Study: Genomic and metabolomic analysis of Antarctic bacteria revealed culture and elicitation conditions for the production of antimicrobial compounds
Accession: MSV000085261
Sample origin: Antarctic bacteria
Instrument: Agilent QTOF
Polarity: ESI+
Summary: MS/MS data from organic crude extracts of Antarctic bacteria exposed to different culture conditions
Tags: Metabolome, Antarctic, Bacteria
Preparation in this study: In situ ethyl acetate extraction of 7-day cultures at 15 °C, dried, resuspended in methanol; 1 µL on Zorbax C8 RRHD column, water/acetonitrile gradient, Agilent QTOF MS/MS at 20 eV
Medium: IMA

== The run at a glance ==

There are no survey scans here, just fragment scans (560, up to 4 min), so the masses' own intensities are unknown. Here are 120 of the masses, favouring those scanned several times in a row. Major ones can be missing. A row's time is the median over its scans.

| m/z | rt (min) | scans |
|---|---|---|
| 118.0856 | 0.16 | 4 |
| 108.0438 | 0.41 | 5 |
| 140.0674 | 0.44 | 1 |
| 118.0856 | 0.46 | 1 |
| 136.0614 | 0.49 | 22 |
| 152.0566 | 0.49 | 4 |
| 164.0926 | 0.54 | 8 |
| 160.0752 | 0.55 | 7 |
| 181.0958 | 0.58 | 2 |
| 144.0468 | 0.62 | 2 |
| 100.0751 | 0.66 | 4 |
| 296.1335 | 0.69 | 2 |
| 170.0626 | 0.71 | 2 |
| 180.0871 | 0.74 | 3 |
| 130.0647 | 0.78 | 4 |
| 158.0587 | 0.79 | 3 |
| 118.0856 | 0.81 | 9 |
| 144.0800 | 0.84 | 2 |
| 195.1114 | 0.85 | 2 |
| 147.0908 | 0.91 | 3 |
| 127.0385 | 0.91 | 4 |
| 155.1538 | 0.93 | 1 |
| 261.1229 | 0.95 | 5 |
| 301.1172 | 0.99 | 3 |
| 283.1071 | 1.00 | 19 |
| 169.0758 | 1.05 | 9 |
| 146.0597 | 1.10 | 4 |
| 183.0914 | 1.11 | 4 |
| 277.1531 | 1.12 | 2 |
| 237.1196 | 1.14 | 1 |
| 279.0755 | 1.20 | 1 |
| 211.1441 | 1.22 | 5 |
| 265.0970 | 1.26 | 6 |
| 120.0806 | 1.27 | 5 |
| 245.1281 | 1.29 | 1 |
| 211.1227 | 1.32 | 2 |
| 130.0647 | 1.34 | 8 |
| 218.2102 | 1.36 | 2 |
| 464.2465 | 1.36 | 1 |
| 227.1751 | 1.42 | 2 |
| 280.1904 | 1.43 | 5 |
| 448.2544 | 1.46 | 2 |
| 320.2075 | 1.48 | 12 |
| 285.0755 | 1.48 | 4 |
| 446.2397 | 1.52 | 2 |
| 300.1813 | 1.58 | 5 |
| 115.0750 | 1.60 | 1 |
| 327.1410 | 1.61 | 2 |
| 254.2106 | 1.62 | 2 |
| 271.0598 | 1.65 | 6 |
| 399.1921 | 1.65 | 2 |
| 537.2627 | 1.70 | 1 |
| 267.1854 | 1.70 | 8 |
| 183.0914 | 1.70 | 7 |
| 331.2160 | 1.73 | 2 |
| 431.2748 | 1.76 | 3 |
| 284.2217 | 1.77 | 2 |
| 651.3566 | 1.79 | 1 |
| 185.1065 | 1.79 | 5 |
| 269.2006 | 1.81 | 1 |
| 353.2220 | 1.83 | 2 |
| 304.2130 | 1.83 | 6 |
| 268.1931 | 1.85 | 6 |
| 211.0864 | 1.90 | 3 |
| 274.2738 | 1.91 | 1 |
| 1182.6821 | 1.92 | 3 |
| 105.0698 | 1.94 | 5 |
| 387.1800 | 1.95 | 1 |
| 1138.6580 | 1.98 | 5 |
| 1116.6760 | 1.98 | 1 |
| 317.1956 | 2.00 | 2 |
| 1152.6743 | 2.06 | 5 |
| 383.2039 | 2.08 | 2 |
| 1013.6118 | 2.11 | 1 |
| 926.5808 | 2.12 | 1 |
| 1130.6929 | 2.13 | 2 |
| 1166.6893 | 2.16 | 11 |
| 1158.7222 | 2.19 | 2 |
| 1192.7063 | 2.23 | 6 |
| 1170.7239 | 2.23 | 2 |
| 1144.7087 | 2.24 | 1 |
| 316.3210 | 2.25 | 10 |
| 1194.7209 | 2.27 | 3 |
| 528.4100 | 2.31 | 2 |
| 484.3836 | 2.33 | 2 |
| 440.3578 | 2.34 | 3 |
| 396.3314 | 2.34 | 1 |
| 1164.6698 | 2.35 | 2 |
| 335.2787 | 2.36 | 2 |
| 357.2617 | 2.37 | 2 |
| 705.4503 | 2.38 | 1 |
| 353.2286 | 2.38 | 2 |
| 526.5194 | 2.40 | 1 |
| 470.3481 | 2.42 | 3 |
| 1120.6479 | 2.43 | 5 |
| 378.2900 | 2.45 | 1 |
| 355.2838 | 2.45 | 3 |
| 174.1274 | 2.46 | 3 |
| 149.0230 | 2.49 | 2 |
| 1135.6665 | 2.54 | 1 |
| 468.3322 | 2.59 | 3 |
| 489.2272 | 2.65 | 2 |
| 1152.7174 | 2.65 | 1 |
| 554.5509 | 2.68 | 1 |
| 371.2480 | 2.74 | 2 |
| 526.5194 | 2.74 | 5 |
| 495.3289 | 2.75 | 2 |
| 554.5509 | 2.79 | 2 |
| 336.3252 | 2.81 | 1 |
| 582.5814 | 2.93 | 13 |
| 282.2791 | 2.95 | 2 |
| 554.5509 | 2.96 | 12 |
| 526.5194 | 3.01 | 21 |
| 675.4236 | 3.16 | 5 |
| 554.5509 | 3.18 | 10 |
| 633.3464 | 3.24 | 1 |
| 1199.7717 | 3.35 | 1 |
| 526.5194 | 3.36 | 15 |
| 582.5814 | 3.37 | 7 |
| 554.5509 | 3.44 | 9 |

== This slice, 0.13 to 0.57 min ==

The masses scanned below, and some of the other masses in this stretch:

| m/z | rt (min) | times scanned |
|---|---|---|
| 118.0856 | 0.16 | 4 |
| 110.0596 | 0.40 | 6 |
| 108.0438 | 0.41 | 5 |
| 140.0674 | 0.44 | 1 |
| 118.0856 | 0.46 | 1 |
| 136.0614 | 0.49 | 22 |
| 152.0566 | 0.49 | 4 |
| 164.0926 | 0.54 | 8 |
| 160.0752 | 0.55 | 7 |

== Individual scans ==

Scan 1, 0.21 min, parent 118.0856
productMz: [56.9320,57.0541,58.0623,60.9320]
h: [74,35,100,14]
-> The ion is C5H12NO2+. Some main peaks are unassigned, so the spectrum may be mixed.

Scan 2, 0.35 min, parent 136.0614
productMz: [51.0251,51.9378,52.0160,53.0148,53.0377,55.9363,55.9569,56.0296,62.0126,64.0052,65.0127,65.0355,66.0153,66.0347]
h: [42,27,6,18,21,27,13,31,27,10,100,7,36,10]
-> Ion formula probably C5H6N5+. Some main peaks are unassigned, so the spectrum may be mixed.

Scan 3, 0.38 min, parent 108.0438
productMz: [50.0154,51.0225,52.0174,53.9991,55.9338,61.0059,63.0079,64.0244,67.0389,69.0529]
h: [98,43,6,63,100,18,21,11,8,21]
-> Ion formula probably C6H6NO+. Some main peaks are unassigned, so the spectrum may be mixed.

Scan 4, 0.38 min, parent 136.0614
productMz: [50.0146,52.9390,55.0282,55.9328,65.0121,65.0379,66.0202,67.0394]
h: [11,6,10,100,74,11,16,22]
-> The ion is C5H6N5+. Some main peaks are unassigned, so the spectrum may be mixed.

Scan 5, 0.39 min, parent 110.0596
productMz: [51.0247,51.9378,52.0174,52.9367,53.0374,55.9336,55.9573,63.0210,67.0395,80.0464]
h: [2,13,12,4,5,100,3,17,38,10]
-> The ion is C6H8NO+. This scan alone may not settle the call. Some main peaks are unassigned, so the spectrum may be mixed.

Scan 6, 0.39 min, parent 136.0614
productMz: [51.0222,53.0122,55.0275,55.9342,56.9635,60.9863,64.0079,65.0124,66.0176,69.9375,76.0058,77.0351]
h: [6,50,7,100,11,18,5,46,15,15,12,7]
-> The ion is C5H6N5+. Some main peaks are unassigned, so the spectrum may be mixed.

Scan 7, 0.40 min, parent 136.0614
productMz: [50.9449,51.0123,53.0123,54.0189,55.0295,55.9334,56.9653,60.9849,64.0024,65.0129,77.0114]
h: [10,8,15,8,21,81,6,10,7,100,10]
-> The ion is C5H6N5+. This scan alone may not settle the call.
Peaks:
- 65.0129 C3HN2+ loss of C2H5N3
- 55.0295 C2H3N2+ loss of C3H3N3
- 53.0123 C2HN2+ loss of C3H5N3

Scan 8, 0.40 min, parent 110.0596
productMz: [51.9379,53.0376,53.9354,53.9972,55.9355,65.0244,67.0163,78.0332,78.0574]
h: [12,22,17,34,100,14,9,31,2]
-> Ion formula probably C6H8NO+. Some main peaks are unassigned, so the spectrum may be mixed.

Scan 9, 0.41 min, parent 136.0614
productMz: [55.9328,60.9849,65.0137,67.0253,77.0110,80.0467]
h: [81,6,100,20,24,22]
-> The ion is C5H6N5+. This scan alone may not settle the call. Some main peaks are unassigned, so the spectrum may be mixed.

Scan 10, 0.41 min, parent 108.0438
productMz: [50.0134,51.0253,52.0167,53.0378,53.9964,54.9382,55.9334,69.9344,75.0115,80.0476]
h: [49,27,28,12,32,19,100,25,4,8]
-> Ion C6H6NO+, likely [M+H]+ of C6H5NO; structure open. Some main peaks are unassigned, so the spectrum may be mixed.

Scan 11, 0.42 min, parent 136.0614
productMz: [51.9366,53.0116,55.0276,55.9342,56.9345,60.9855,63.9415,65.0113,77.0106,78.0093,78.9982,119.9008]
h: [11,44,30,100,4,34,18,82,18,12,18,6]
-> The ion is C5H6N5+. This scan alone may not settle the call. Some main peaks are unassigned, so the spectrum may be mixed.

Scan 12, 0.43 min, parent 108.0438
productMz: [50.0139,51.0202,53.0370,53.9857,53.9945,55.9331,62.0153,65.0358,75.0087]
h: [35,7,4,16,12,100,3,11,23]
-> The ion is C6H6NO+. This scan alone may not settle the call. Some main peaks are unassigned, so the spectrum may be mixed.

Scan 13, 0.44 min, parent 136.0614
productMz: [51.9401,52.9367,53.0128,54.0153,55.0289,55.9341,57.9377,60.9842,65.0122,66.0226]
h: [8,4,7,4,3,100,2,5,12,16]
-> Ion formula probably C5H6N5+. Some main peaks are unassigned, so the spectrum may be mixed.

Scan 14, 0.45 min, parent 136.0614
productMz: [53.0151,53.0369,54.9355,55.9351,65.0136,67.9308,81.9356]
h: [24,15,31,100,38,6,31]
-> The ion is C5H6N5+. This scan alone may not settle the call. Some main peaks are unassigned, so the spectrum may be mixed.

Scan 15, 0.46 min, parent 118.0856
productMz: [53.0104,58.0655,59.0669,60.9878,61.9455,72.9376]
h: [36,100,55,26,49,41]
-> The ion is C5H12NO2+. Some main peaks are unassigned, so the spectrum may be mixed.

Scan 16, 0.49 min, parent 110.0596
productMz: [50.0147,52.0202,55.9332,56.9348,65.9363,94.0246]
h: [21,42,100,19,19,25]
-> The ion is C6H8NO+. Some main peaks are unassigned, so the spectrum may be mixed.

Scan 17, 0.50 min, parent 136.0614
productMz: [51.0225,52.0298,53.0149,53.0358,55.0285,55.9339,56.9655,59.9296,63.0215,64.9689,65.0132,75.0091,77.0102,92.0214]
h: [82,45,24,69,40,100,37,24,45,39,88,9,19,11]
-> The ion is C5H6N5+.

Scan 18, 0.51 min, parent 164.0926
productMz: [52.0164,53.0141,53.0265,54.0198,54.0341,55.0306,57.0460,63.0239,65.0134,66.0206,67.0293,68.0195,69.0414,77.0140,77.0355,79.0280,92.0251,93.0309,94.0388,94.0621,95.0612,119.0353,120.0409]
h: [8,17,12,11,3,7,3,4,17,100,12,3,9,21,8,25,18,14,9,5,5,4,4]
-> Likely 6-dimethylaminopurine, CN(C)c1ncnc2nc[nH]c12 (C7H9N5, [M+H]+).
Peaks:
- 119.0353 C5H3N4+ loss of C2H7N
- 95.0612 C5H7N2+ loss of C2H3N3
- 94.0388 C4H4N3+ loss of C3H6N2
- 92.0251 C4H2N3+ loss of C3H8N2
- 79.0280 C4H3N2+ loss of C3H7N3
- 77.0140 C4HN2+ loss of C3H9N3
- 67.0293 C3H3N2+ loss of C4H7N3
- 65.0134 C3HN2+ loss of C4H9N3
- 53.0141 C2HN2+
- 52.0164 C3H2N+
Candidates for C7H9N5 [M+H]+, with the chance of each:
- 6-dimethylaminopurine, CN(C)c1ncnc2nc[nH]c12: 0.86
- something else: 0.14

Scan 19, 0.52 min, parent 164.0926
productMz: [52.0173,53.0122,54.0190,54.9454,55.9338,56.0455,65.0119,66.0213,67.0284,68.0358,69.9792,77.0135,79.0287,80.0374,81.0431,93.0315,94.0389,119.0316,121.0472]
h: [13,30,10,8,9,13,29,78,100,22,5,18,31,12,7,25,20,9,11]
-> Likely 6-dimethylaminopurine, CN(C)c1ncnc2nc[nH]c12 (C7H9N5, [M+H]+).
Peaks:
- 94.0389 C4H4N3+ loss of C3H6N2
- 81.0431 C4H5N2+ loss of C3H5N3
- 79.0287 C4H3N2+ loss of C3H7N3
- 77.0135 C4HN2+ loss of C3H9N3
- 67.0284 C3H3N2+ loss of C4H7N3
- 65.0119 C3HN2+ loss of C4H9N3
- 53.0122 C2HN2+
- 52.0173 C3H2N+
Candidates for C7H9N5 [M+H]+, with the chance of each:
- 6-dimethylaminopurine, CN(C)c1ncnc2nc[nH]c12: 0.86
- something else: 0.14

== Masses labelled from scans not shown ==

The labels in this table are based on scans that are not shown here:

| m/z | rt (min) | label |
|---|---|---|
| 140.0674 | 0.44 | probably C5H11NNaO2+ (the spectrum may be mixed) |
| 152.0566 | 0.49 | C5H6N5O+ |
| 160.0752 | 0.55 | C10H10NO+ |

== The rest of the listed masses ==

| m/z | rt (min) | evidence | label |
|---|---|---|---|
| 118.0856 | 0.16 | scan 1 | probably C5H12NO2+ (the spectrum may be mixed) |
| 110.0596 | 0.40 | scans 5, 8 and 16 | probably C6H8NO+ (the spectrum may be mixed) |
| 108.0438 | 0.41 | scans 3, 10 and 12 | probably C6H5NO [M+H]+ (the spectrum may be mixed) |
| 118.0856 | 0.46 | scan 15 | probably C5H12NO2+ (the spectrum may be mixed) |
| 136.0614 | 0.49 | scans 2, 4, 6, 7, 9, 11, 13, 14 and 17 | tentatively C5H6N5+ (the spectrum may be mixed) |
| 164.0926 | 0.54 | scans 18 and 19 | likely 6-dimethylaminopurine, C7H9N5 [M+H]+ |